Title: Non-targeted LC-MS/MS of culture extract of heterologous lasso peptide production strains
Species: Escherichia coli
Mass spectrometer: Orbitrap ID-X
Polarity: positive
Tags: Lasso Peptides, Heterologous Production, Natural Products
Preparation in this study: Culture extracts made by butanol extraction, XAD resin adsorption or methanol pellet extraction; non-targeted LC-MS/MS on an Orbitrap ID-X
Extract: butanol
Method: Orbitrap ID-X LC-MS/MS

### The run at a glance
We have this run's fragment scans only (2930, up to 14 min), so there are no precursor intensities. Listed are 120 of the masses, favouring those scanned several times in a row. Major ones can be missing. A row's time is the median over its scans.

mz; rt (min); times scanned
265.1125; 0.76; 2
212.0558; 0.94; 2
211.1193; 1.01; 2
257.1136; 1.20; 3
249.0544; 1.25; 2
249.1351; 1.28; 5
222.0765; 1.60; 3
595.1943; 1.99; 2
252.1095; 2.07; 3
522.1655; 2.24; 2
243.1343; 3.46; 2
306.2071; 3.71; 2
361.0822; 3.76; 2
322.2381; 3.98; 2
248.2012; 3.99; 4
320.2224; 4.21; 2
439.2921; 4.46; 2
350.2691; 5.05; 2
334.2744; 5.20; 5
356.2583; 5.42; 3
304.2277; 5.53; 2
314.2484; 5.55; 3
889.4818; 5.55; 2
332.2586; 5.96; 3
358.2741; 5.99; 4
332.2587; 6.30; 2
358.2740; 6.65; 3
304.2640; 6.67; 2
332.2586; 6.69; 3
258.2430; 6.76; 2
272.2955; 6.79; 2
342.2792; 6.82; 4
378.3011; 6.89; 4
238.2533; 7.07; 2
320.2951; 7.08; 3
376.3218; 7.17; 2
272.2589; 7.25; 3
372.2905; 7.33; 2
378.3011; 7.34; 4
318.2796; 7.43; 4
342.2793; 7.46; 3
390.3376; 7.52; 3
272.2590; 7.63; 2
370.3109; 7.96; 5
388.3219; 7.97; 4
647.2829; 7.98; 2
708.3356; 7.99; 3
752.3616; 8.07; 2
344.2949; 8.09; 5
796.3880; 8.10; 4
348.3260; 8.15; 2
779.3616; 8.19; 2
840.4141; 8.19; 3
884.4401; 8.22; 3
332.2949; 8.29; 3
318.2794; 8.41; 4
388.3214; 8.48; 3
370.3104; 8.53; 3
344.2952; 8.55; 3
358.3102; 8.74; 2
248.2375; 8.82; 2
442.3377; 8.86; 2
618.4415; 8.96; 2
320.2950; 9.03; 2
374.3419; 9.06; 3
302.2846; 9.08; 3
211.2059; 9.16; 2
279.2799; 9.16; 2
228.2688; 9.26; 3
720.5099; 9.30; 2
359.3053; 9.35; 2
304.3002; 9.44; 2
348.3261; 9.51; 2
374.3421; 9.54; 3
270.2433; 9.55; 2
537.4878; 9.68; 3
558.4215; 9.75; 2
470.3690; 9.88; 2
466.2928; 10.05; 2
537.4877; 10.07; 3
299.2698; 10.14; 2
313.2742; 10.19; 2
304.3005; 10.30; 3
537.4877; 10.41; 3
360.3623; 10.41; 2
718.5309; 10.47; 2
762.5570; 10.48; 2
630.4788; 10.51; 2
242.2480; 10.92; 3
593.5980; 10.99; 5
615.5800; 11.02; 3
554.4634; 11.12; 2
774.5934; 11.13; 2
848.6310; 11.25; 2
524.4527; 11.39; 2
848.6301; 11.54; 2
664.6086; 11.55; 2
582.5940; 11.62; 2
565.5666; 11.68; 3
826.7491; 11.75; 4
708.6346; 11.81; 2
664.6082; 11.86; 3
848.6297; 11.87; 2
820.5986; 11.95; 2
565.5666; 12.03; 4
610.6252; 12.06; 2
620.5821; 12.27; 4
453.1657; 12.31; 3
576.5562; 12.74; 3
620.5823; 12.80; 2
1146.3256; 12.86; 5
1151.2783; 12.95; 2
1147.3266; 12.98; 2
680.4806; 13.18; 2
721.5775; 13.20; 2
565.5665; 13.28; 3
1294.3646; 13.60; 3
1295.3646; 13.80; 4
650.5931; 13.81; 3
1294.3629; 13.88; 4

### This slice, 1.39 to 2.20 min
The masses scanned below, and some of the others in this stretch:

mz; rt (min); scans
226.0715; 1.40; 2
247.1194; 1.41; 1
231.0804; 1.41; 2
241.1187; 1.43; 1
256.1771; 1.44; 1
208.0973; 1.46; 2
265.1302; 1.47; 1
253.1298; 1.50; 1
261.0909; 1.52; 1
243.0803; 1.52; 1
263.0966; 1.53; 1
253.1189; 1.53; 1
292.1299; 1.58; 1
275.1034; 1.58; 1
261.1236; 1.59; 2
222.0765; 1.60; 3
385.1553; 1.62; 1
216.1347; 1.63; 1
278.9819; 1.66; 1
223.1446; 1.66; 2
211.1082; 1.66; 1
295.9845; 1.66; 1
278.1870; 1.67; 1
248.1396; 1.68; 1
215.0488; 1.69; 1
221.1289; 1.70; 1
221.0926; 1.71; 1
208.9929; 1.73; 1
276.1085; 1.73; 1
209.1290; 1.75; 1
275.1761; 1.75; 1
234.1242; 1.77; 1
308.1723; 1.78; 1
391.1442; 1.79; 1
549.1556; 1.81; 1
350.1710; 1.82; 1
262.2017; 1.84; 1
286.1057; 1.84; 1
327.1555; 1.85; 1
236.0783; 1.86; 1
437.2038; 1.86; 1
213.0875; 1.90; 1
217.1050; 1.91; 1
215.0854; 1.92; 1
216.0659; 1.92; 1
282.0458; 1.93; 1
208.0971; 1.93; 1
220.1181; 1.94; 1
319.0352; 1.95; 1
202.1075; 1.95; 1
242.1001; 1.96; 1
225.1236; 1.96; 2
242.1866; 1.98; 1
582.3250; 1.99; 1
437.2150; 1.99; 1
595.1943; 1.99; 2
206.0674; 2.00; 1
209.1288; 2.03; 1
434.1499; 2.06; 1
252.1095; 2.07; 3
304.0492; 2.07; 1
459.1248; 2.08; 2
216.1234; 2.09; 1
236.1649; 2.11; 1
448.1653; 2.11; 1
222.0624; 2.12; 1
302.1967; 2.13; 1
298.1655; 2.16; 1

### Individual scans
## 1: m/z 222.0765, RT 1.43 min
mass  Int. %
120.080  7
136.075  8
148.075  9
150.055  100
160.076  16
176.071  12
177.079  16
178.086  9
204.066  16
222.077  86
Ion formula C11H12NO4+; adduct and structure open.
Annotated peaks: 222.077 C11H12NO4+ (precursor); 204.066 C11H10NO3+; 178.086 C10H12NO2+; 177.079 C10H11NO2+•; 176.071 C10H10NO2+; 160.076 C10H10NO+; 150.055 C8H8NO2+; 148.075 C9H10NO+; 136.075 C8H10NO+; 120.080 C8H10N+

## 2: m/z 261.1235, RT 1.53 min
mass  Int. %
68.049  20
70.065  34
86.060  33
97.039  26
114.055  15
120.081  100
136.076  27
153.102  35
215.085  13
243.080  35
C14H17N2O3+; most likely C14H16N2O3 as [M+H]+. No structure assigned. Class: Carboxylic acids and derivatives.
Annotated peaks: 153.102 C8H13N2O+; 136.076 C8H10NO+; 120.081 C8H10N+; 114.055 C5H8NO2+; 97.039 C4H5N2O+; 86.060 C4H8NO+; 70.065 C4H8N+; 68.049 C4H6N+

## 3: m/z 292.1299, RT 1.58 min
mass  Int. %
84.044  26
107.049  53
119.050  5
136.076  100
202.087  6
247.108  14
Ion formula C14H18N3O4+; adduct and structure open.
Annotated peaks: 247.108 C13H15N2O3+; 202.087 C12H12NO2+; 136.076 C8H10NO+; 119.050 C8H7O+; 107.049 C7H7O+; 84.044 C4H6NO+
Possible structures for C14H17N3O4 [M+H]+ (probability): 12% NC(=O)CCC1NC(=O)C(Cc2ccc(O)cc2)NC1=O (in silico); 88% not listed

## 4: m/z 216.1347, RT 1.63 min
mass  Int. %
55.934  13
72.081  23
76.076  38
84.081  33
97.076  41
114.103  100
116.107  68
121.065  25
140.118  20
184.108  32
Ion formula probably C9H18N3O3+. This spectrum alone may not be enough to confirm it.
Annotated peaks: 184.108 C8H14N3O2+; 140.118 C7H14N3+; 121.065 C8H9O+; 116.107 C6H14NO+; 114.103 C5H12N3+; 97.076 C5H9N2+; 84.081 C5H10N+; 76.076 C3H10NO+; 72.081 C4H10N+

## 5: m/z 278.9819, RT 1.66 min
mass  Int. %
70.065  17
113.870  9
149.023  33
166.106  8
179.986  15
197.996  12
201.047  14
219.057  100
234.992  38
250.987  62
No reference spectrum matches. Formula: undetermined. Losses from the precursor: CO to 250.987, CO2 to 234.992. Small ions: 70.065 C4H8N+. Commonly read as 70.065 (proline immonium), though other structures fit.

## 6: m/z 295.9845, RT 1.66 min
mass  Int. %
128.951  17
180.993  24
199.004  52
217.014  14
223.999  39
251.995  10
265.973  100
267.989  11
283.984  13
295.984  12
Likely iron adduct ion: FeC8H8N4O5+.

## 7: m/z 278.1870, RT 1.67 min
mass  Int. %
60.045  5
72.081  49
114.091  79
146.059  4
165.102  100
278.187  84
Ion formula probably C15H24N3O2+.
Annotated peaks: 278.187 C15H24N3O2+ (precursor); 165.102 C9H13N2O+; 146.059 C9H8NO+; 114.091 C6H12NO+; 72.081 C4H10N+; 60.045 C2H6NO+

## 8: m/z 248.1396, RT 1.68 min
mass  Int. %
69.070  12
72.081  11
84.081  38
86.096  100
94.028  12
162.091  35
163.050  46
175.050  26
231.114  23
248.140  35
Ion formula C13H18N3O2+; adduct and structure open.
Annotated peaks: 248.140 C13H18N3O2+ (precursor); 175.050 C9H7N2O2+; 163.050 C8H7N2O2+; 162.091 C10H12NO+; 94.028 C5H4NO+; 86.096 C5H12N+; 84.081 C5H10N+; 72.081 C4H10N+; 69.070 C5H9+
Possible structures for C13H17N3O2 [M+H]+ (probability): 20% NCCCCCNC1=CC(=O)c2[nH]ccc2C1=O (in silico); 80% not listed

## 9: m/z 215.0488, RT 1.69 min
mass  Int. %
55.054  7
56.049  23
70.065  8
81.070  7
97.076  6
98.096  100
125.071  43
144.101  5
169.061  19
Ion formula probably C8H11N2O3S+. A better scan would help confirm this. Some main peaks are unassigned, so the spectrum may be mixed.

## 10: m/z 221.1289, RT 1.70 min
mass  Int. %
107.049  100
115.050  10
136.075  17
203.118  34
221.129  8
C12H17N2O2+; most likely C12H16N2O2 as [M+H]+. No structure assigned.
Annotated peaks: 221.129 C12H17N2O2+ (precursor); 203.118 C12H15N2O+; 136.075 C8H10NO+; 115.050 C4H7N2O2+; 107.049 C7H7O+

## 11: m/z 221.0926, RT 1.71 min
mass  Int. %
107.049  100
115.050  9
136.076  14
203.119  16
Tentatively O=C1CNC(=O)C(Cc2ccc(O)cc2)N1 or a related isomer (C11H12N2O3, [M+H]+). Class: Carboxylic acids and derivatives.
Annotated peaks: 136.076 C8H10NO+; 115.050 C4H7N2O2+; 107.049 C7H7O+

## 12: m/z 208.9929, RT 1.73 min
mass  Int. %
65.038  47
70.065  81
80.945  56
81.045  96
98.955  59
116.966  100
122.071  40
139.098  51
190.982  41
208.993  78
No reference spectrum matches. Formula: undetermined. Losses from the precursor: H2O to 190.982.

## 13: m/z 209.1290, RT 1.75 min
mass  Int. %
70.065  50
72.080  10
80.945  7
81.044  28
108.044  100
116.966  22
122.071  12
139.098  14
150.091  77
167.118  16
Ion formula C11H17N2O2+; adduct and structure open.
Annotated peaks: 167.118 C9H15N2O+; 150.091 C9H12NO+; 108.044 C6H6NO+; 81.044 C4H5N2+; 72.080 C4H10N+; 70.065 C4H8N+

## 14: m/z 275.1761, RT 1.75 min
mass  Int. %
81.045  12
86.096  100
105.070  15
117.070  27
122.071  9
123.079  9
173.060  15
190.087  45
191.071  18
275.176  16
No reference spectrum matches. Tentative formulas, best first: C16H23N2O2+, score 0.66. Top candidate: [M+H]+ of C16H22N2O2. Under C16H23N2O2+: fragment formulas: 190.087 C11H12NO2+, 173.060 C11H9O2+, 117.070 C9H9+, 105.070 C8H9+, 86.096 C5H12N+, 81.045 C4H5N2+.

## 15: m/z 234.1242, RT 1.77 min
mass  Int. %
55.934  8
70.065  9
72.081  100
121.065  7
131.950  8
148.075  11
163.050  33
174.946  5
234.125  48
Ion formula probably C12H16N3O2+.
Annotated peaks: 234.125 C12H16N3O2+ (precursor); 163.050 C8H7N2O2+; 148.075 C9H10NO+; 121.065 C8H9O+; 72.081 C4H10N+; 70.065 C4H8N+

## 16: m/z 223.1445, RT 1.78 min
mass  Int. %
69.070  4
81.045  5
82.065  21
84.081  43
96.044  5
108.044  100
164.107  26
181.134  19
Ion formula C12H19N2O2+; adduct and structure open.
Annotated peaks: 181.134 C10H17N2O+; 164.107 C10H14NO+; 108.044 C6H6NO+; 96.044 C5H6NO+; 84.081 C5H10N+; 82.065 C5H8N+; 81.045 C4H5N2+; 69.070 C5H9+

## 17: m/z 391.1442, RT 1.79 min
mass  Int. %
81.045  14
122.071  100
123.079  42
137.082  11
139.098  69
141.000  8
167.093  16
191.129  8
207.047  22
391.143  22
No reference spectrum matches. Tentative formulas, best first: C18H23N4O4S+, score 0.67. Top candidate: [M+H]+ of C18H22N4O4S. Under C18H23N4O4S+: peaks explained: 207.047 C11H11O2S+, 191.129 C10H15N4+, 167.093 C7H11N4O+, 141.000 C6H5O2S+, 139.098 C6H11N4+, 137.082 C6H9N4+, 122.071 C6H8N3+, 81.045 C4H5N2+.

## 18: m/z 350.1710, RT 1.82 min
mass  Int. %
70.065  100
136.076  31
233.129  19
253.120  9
Tentatively Pro-Tyr-Ala, CC(NC(=O)C(Cc1ccc(O)cc1)NC(=O)C1CCCN1)C(=O)O or a related isomer (C17H23N3O5, [M+H]+).
Annotated peaks: 136.076 C8H10NO+; 70.065 C4H8N+

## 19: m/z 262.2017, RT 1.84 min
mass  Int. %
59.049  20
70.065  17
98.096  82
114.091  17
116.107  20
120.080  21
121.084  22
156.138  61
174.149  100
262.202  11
C13H28NO4+; most likely C13H27NO4 as [M+H]+. No structure assigned.
Annotated peaks: 262.202 C13H28NO4+ (precursor); 174.149 C9H20NO2+; 156.138 C9H18NO+; 120.080 C8H10N+; 116.107 C6H14NO+; 114.091 C6H12NO+; 98.096 C6H12N+; 70.065 C4H8N+; 59.049 C3H7O+

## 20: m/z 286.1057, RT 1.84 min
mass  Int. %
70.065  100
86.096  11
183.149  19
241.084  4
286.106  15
Ion formula probably C11H21KNO5+. This ion alone may not settle the call.
Annotated peaks: 286.106 C11H21KNO5+ (precursor); 241.084 C10H18KO4+; 86.096 C5H12N+; 70.065 C4H8N+

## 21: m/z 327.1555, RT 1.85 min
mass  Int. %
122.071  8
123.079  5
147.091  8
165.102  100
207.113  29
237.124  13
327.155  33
C15H23N2O6+; most likely C15H22N2O6 as [M+H]+. No structure assigned.
Annotated peaks: 327.155 C15H23N2O6+ (precursor); 237.124 C12H17N2O3+; 207.113 C11H15N2O2+; 165.102 C9H13N2O+; 147.091 C9H11N2+

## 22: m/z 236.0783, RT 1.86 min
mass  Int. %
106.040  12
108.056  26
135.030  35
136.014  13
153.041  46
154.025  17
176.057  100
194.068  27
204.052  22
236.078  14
C9H10N5O3+; most likely C9H9N5O3 as [M+H]+. No structure assigned.
Annotated peaks: 236.078 C9H10N5O3+ (precursor); 204.052 C8H6N5O2+; 194.068 C7H8N5O2+; 176.057 C7H6N5O+; 154.025 C5H4N3O3+; 153.041 C5H5N4O2+; 135.030 C5H3N4O+; 108.056 C5H6N3+; 106.040 C5H4N3+

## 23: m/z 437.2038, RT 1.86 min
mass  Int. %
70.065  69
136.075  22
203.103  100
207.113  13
C20H29N4O7+; most likely C20H28N4O7 as [M+H]+. No structure assigned.
Annotated peaks: 207.113 C11H15N2O2+; 203.103 C8H15N2O4+; 136.075 C8H10NO+; 70.065 C4H8N+
Possible structures for C20H28N4O7 [M+H]+ (probability): 10% CC(NC(=O)C(N)Cc1ccc(O)cc1)C(=O)N1CCCC1C(=O)NC(CO)C(=O)O (in silico); 6% CC(N)C(=O)NC(Cc1ccc(O)cc1)C(=O)N1CCCC1C(=O)NC(CO)C(=O)O (in silico); 84% not listed

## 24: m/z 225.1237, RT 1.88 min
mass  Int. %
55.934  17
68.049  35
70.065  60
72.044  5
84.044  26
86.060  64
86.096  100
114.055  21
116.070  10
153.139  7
Ion formula C11H17N2O3+; adduct and structure open.
Annotated peaks: 153.139 C9H17N2+; 116.070 C5H10NO2+; 114.055 C5H8NO2+; 86.096 C5H12N+; 86.060 C4H8NO+; 84.044 C4H6NO+; 72.044 C3H6NO+; 70.065 C4H8N+; 68.049 C4H6N+

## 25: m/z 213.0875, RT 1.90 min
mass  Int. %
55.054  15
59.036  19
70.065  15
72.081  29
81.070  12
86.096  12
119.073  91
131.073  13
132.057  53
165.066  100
NC(CO)C(O)c1ccc([N+](=O)[O-])cc1; C9H12N2O4, [M+H]+. No standard was run.
Annotated peaks: 165.066 C8H9N2O2+; 119.073 C8H9N+•; 81.070 C6H9+; 72.081 C4H10N+; 70.065 C4H8N+; 55.054 C4H7+
Possible structures for C9H12N2O4 [M+H]+ (probability): 100% NC(CO)C(O)c1ccc([N+](=O)[O-])cc1; 0% not listed

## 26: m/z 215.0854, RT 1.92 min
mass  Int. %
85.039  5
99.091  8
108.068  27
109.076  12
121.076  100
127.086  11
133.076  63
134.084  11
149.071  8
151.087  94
C9H15N2O2S+; most likely C9H14N2O2S as [M+H]+. No structure assigned.
Annotated peaks: 151.087 C8H11N2O+; 149.071 C8H9N2O+; 134.084 C8H10N2+•; 133.076 C8H9N2+; 127.086 C6H11N2O+; 121.076 C7H9N2+; 109.076 C6H9N2+; 108.068 C6H8N2+•; 99.091 C5H11N2+; 85.039 C3H5N2O+

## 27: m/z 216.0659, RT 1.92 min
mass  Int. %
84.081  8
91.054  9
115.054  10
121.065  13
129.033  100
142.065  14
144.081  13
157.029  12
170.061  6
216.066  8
Ion formula C12H10NO3+; adduct and structure open.
Annotated peaks: 216.066 C12H10NO3+ (precursor); 170.061 C11H8NO+; 144.081 C10H10N+; 142.065 C10H8N+; 129.033 C9H5O+; 115.054 C9H7+; 91.054 C7H7+

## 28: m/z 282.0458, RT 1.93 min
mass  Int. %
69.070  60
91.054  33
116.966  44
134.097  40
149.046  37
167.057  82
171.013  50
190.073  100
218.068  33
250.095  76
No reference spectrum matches. Formula: undetermined. Small ions: 167.057 C6H7N4O2+, 149.046 C6H5N4O+, 69.070 C5H9+.

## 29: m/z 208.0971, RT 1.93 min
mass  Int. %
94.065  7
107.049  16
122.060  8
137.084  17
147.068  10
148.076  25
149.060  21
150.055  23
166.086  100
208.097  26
Ion formula C11H14NO3+; adduct and structure open.
Annotated peaks: 208.097 C11H14NO3+ (precursor); 166.086 C9H12NO2+; 150.055 C8H8NO2+; 149.060 C9H9O2+; 148.076 C9H10NO+; 137.084 C8H11NO+•; 122.060 C7H8NO+; 107.049 C7H7O+; 94.065 C6H8N+

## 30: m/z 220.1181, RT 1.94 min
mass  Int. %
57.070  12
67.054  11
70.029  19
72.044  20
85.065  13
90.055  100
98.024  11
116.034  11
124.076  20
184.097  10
Level 2: pantothenic acid | C9H17NO5 | [M+H]+ | CC(C)(CO)C(O)C(=O)NCCC(=O)O.
Annotated peaks: 184.097 C9H14NO3+; 124.076 C7H10NO+; 116.034 C4H6NO3+; 98.024 C4H4NO2+; 90.055 C3H8NO2+; 85.065 C5H9O+; 72.044 C3H6NO+; 70.029 C3H4NO+; 67.054 C5H7+; 57.070 C4H9+

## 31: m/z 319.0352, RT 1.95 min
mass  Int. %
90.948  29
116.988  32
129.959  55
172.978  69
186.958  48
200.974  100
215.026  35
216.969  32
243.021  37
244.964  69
Reads as inorganic or metal-containing ion.

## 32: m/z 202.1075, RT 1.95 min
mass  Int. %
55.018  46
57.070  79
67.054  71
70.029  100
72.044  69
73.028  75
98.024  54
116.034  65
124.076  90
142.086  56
Appears at about the same time as scan 30, and the two masses fit one molecule, C9H17NO5, as [M+H]+ there and [M+H-H2O]+ here. That would make the ion C9H16NO4+.
Annotated peaks: 142.086 C7H12NO2+; 124.076 C7H10NO+; 116.034 C4H6NO3+; 98.024 C4H4NO2+; 73.028 C3H5O2+; 72.044 C3H6NO+; 70.029 C3H4NO+; 67.054 C5H7+; 57.070 C4H9+; 55.018 C3H3O+

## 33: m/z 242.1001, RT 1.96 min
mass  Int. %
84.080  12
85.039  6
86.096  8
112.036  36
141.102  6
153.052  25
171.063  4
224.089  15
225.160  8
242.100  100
Comes out with scan 30, and together they fit one molecule, C9H17NO5, as [M+H]+ there and [M+Na]+ here. Likely pantothenic acid, CC(C)(CO)C(O)C(=O)NCCC(=O)O (C9H17NO5, [M+Na]+).
Annotated peaks: 242.100 C9H17NNaO5+ (precursor); 224.089 C9H15NNaO4+; 171.063 C6H12NaO4+; 153.052 C6H10NaO3+; 112.036 C3H7NNaO2+; 86.096 C5H12N+; 84.080 C5H10N+
Possible structures for C9H17NO5 [M+Na]+ (probability): 76% pantothenic acid, CC(C)(CO)C(O)C(=O)NCCC(=O)O; 6% 3-[(2,4-dihydroxy-4-methylpentanoyl)amino]propanoic acid, CC(C)(O)CC(O)C(=O)NCCC(=O)O; 5% CC(C)(CO)C(O)C(=O)OCCC(N)=O; 13% not listed

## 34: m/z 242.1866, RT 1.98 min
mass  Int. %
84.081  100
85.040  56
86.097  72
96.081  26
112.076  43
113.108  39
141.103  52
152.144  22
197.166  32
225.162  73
C12H24N3O2+; most likely C12H23N3O2 as [M+H]+. No structure assigned.
Annotated peaks: 113.108 C6H13N2+; 112.076 C6H10NO+; 96.081 C6H10N+; 86.097 C5H12N+; 85.040 C3H5N2O+; 84.081 C5H10N+
Possible structures for C12H23N3O2 [M+H]+ (probability): 34% 3-(4-aminobutyl)-6-(2-methylpropyl)piperazine-2,5-dione, CC(C)CC1NC(=O)C(CCCCN)NC1=O; 12% 3-(4-aminobutyl)-6-[(2S)-butan-2-yl]piperazine-2,5-dione, CCC(C)C1NC(=O)C(CCCCN)NC1=O (in silico); 54% not listed

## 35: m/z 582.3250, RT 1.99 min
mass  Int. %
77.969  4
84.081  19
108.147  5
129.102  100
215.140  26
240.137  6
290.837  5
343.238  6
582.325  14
C26H44N7O8+; most likely C26H43N7O8 as [M+H]+. No structure assigned.
Annotated peaks: 582.325 C26H44N7O8+ (precursor); 343.238 C21H31N2O2+; 215.140 C10H19N2O3+; 129.102 C6H13N2O+; 84.081 C5H10N+
Possible structures for C26H43N7O8 [M+H]+ (probability): 21% CC(C)C(NC(=O)C1CCCN1C(=O)C(CCCCN)NC(=O)C(CCC(N)=O)NC(=O)C1CCC(=O)N1)C(=O)O (in silico); 79% not listed

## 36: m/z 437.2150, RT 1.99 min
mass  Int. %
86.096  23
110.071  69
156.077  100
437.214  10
Ion formula C19H29N6O6+; adduct and structure open.
Annotated peaks: 437.214 C19H29N6O6+ (precursor); 156.077 C6H10N3O2+; 110.071 C5H8N3+; 86.096 C5H12N+

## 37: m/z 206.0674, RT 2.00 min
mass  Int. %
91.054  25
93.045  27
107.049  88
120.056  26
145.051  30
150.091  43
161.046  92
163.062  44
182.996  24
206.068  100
C8H8N5O2+; most likely C8H7N5O2 as [M+H]+. No structure assigned.
Annotated peaks: 206.068 C8H8N5O2+ (precursor); 163.062 C7H7N4O+; 161.046 C7H5N4O+; 145.051 C7H5N4+; 120.056 C6H6N3+; 93.045 C5H5N2+
Possible structures for C8H7N5O2 [M+H]+ (probability): 14% 6-acetyl-2-amino-3H-pteridin-4-one, CC(=O)c1cnc2nc(N)[nH]c(=O)c2n1; 4% fpreQ1, NC1=NC(=O)C2=C(CNC=O)C=NC2=N1; 82% not listed

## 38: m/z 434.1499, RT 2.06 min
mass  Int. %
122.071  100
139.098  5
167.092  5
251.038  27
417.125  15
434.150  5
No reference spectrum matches. Tentative formulas, best first: C19H24N5O5S+, score 0.46. Small ions: 139.098 C6H11N4+, 122.071 C6H8N3+.

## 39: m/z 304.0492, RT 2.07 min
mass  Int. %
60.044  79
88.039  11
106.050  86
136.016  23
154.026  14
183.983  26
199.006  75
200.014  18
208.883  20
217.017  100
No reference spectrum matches. Tentative formulas, best first: C11H14NO7S+, score 0.88. Top candidate: [M+H]+ of C11H13NO7S. Under C11H14NO7S+: fragment formulas: 217.017 C8H9O5S+, 199.006 C8H7O4S+, 106.050 C3H8NO3+, 88.039 C3H6NO2+, 60.044 C2H6NO+.

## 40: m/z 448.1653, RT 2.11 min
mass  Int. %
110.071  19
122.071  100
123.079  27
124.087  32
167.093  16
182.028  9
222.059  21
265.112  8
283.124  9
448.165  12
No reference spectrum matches. Formula: undetermined. Small ions: 167.093 C7H11N4O+, 124.087 C6H10N3+, 122.071 C6H8N3+, 110.071 C5H8N3+. Commonly read as 110.071 (histidine immonium), though other structures fit.

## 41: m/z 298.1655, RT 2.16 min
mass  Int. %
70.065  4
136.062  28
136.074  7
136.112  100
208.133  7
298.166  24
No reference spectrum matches. Tentative formulas, best first: C15H24NO5+, score 0.37. Losses from the precursor: C6H10O5 to 136.112. Small ions: 136.112 C9H14N+, 136.062 C5H6N5+. Commonly read as 136.062 (protonated adenine), though other structures fit.

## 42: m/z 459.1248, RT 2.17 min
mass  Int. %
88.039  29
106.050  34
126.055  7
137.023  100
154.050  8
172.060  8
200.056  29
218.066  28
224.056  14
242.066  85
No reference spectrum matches. Tentative formulas, best first: C18H23N2O12+, score 0.86. Top candidate: [M+H]+ of C18H22N2O12. Under C18H23N2O12+: peaks explained: 242.066 C10H12NO6+, 224.056 C10H10NO5+, 218.066 C8H12NO6+, 200.056 C8H10NO5+, 172.060 C7H10NO4+, 154.050 C7H8NO3+, 137.023 C7H5O3+, 126.055 C6H8NO2+, 106.050 C3H8NO3+, 88.039 C3H6NO2+.

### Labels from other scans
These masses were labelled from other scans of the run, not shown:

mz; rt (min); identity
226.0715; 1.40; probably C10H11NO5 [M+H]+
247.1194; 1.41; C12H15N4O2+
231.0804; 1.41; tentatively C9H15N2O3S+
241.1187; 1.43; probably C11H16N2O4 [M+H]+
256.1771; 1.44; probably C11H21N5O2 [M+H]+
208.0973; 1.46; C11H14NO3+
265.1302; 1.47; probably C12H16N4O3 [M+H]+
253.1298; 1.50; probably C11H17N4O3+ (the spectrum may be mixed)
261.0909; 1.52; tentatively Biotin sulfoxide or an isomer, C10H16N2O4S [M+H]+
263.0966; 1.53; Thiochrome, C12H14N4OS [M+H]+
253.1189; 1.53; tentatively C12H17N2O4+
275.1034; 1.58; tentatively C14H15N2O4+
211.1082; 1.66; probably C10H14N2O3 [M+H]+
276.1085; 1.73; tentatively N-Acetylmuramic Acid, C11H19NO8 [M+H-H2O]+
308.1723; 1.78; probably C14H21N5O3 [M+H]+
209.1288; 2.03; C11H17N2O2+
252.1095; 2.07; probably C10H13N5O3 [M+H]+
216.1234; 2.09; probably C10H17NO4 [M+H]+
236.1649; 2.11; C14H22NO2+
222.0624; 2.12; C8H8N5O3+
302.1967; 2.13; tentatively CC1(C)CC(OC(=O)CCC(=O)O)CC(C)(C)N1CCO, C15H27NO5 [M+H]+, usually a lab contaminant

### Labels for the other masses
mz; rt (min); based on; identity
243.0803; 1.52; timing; probably [M+H-H2O]+ of the molecule that gives 261.0909 (tentatively Biotin sulfoxide or an isomer)
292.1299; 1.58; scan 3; C14H18N3O4+
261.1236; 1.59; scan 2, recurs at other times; probably C14H16N2O3 [M+H]+ (perhaps background, or a peak's tail)
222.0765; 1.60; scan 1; C11H12NO4+
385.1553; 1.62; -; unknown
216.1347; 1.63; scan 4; tentatively C9H18N3O3+
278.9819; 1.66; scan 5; unknown
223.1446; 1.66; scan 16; C12H19N2O2+
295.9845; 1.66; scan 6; probably an iron adduct ion
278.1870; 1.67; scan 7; tentatively C15H24N3O2+
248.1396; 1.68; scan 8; C13H18N3O2+
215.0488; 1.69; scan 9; tentatively C8H11N2O3S+ (the spectrum may be mixed)
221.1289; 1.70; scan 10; probably C12H16N2O2 [M+H]+
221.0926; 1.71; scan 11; tentatively O=C1CNC(=O)C(Cc2ccc(O)cc2)N1 or an isomer, C11H12N2O3 [M+H]+
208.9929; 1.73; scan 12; unknown
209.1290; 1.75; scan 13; C11H17N2O2+
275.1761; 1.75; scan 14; unknown
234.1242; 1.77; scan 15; tentatively C12H16N3O2+
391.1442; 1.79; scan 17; unknown
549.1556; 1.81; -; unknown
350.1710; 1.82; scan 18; tentatively Pro-Tyr-Ala or an isomer, C17H23N3O5 [M+H]+
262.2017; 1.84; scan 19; probably C13H27NO4 [M+H]+
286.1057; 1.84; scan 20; tentatively C11H21KNO5+
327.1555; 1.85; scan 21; probably C15H22N2O6 [M+H]+
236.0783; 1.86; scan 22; probably C9H9N5O3 [M+H]+
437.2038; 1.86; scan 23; probably C20H28N4O7 [M+H]+
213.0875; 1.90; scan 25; NC(CO)C(O)c1ccc([N+](=O)[O-])cc1, C9H12N2O4 [M+H]+
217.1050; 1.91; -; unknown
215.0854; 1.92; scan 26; probably C9H14N2O2S [M+H]+
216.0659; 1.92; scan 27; C12H10NO3+
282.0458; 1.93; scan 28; unknown
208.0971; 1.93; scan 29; C11H14NO3+
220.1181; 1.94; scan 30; putatively pantothenic acid, C9H17NO5 [M+H]+
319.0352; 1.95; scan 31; probably an inorganic or metal-containing ion
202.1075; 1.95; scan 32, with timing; probably [M+H-H2O]+ of the molecule that gives 220.1181 (putatively pantothenic acid)
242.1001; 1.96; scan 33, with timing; probably [M+Na]+ of the molecule that gives 220.1181 (putatively pantothenic acid)
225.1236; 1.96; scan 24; C11H17N2O3+
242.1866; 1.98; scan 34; probably C12H23N3O2 [M+H]+
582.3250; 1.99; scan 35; probably C26H43N7O8 [M+H]+
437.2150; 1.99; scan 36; C19H29N6O6+
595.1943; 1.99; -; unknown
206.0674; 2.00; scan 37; probably C8H7N5O2 [M+H]+
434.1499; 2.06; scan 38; unknown
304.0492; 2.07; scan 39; unknown
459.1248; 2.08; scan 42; unknown
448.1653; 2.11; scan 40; unknown
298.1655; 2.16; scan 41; unknown

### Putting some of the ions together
- At 1.52 min, 2 masses probably come from one molecule, tentatively Biotin sulfoxide or an isomer (C10H16N2O4S): 261.0909 [M+H]+ and 243.0803 [M+H-H2O]+.
- At 1.94 min, 3 masses probably come from one molecule, putatively pantothenic acid (C9H17NO5): 220.1181 [M+H]+, 242.1001 [M+Na]+ and 202.1075 [M+H-H2O]+.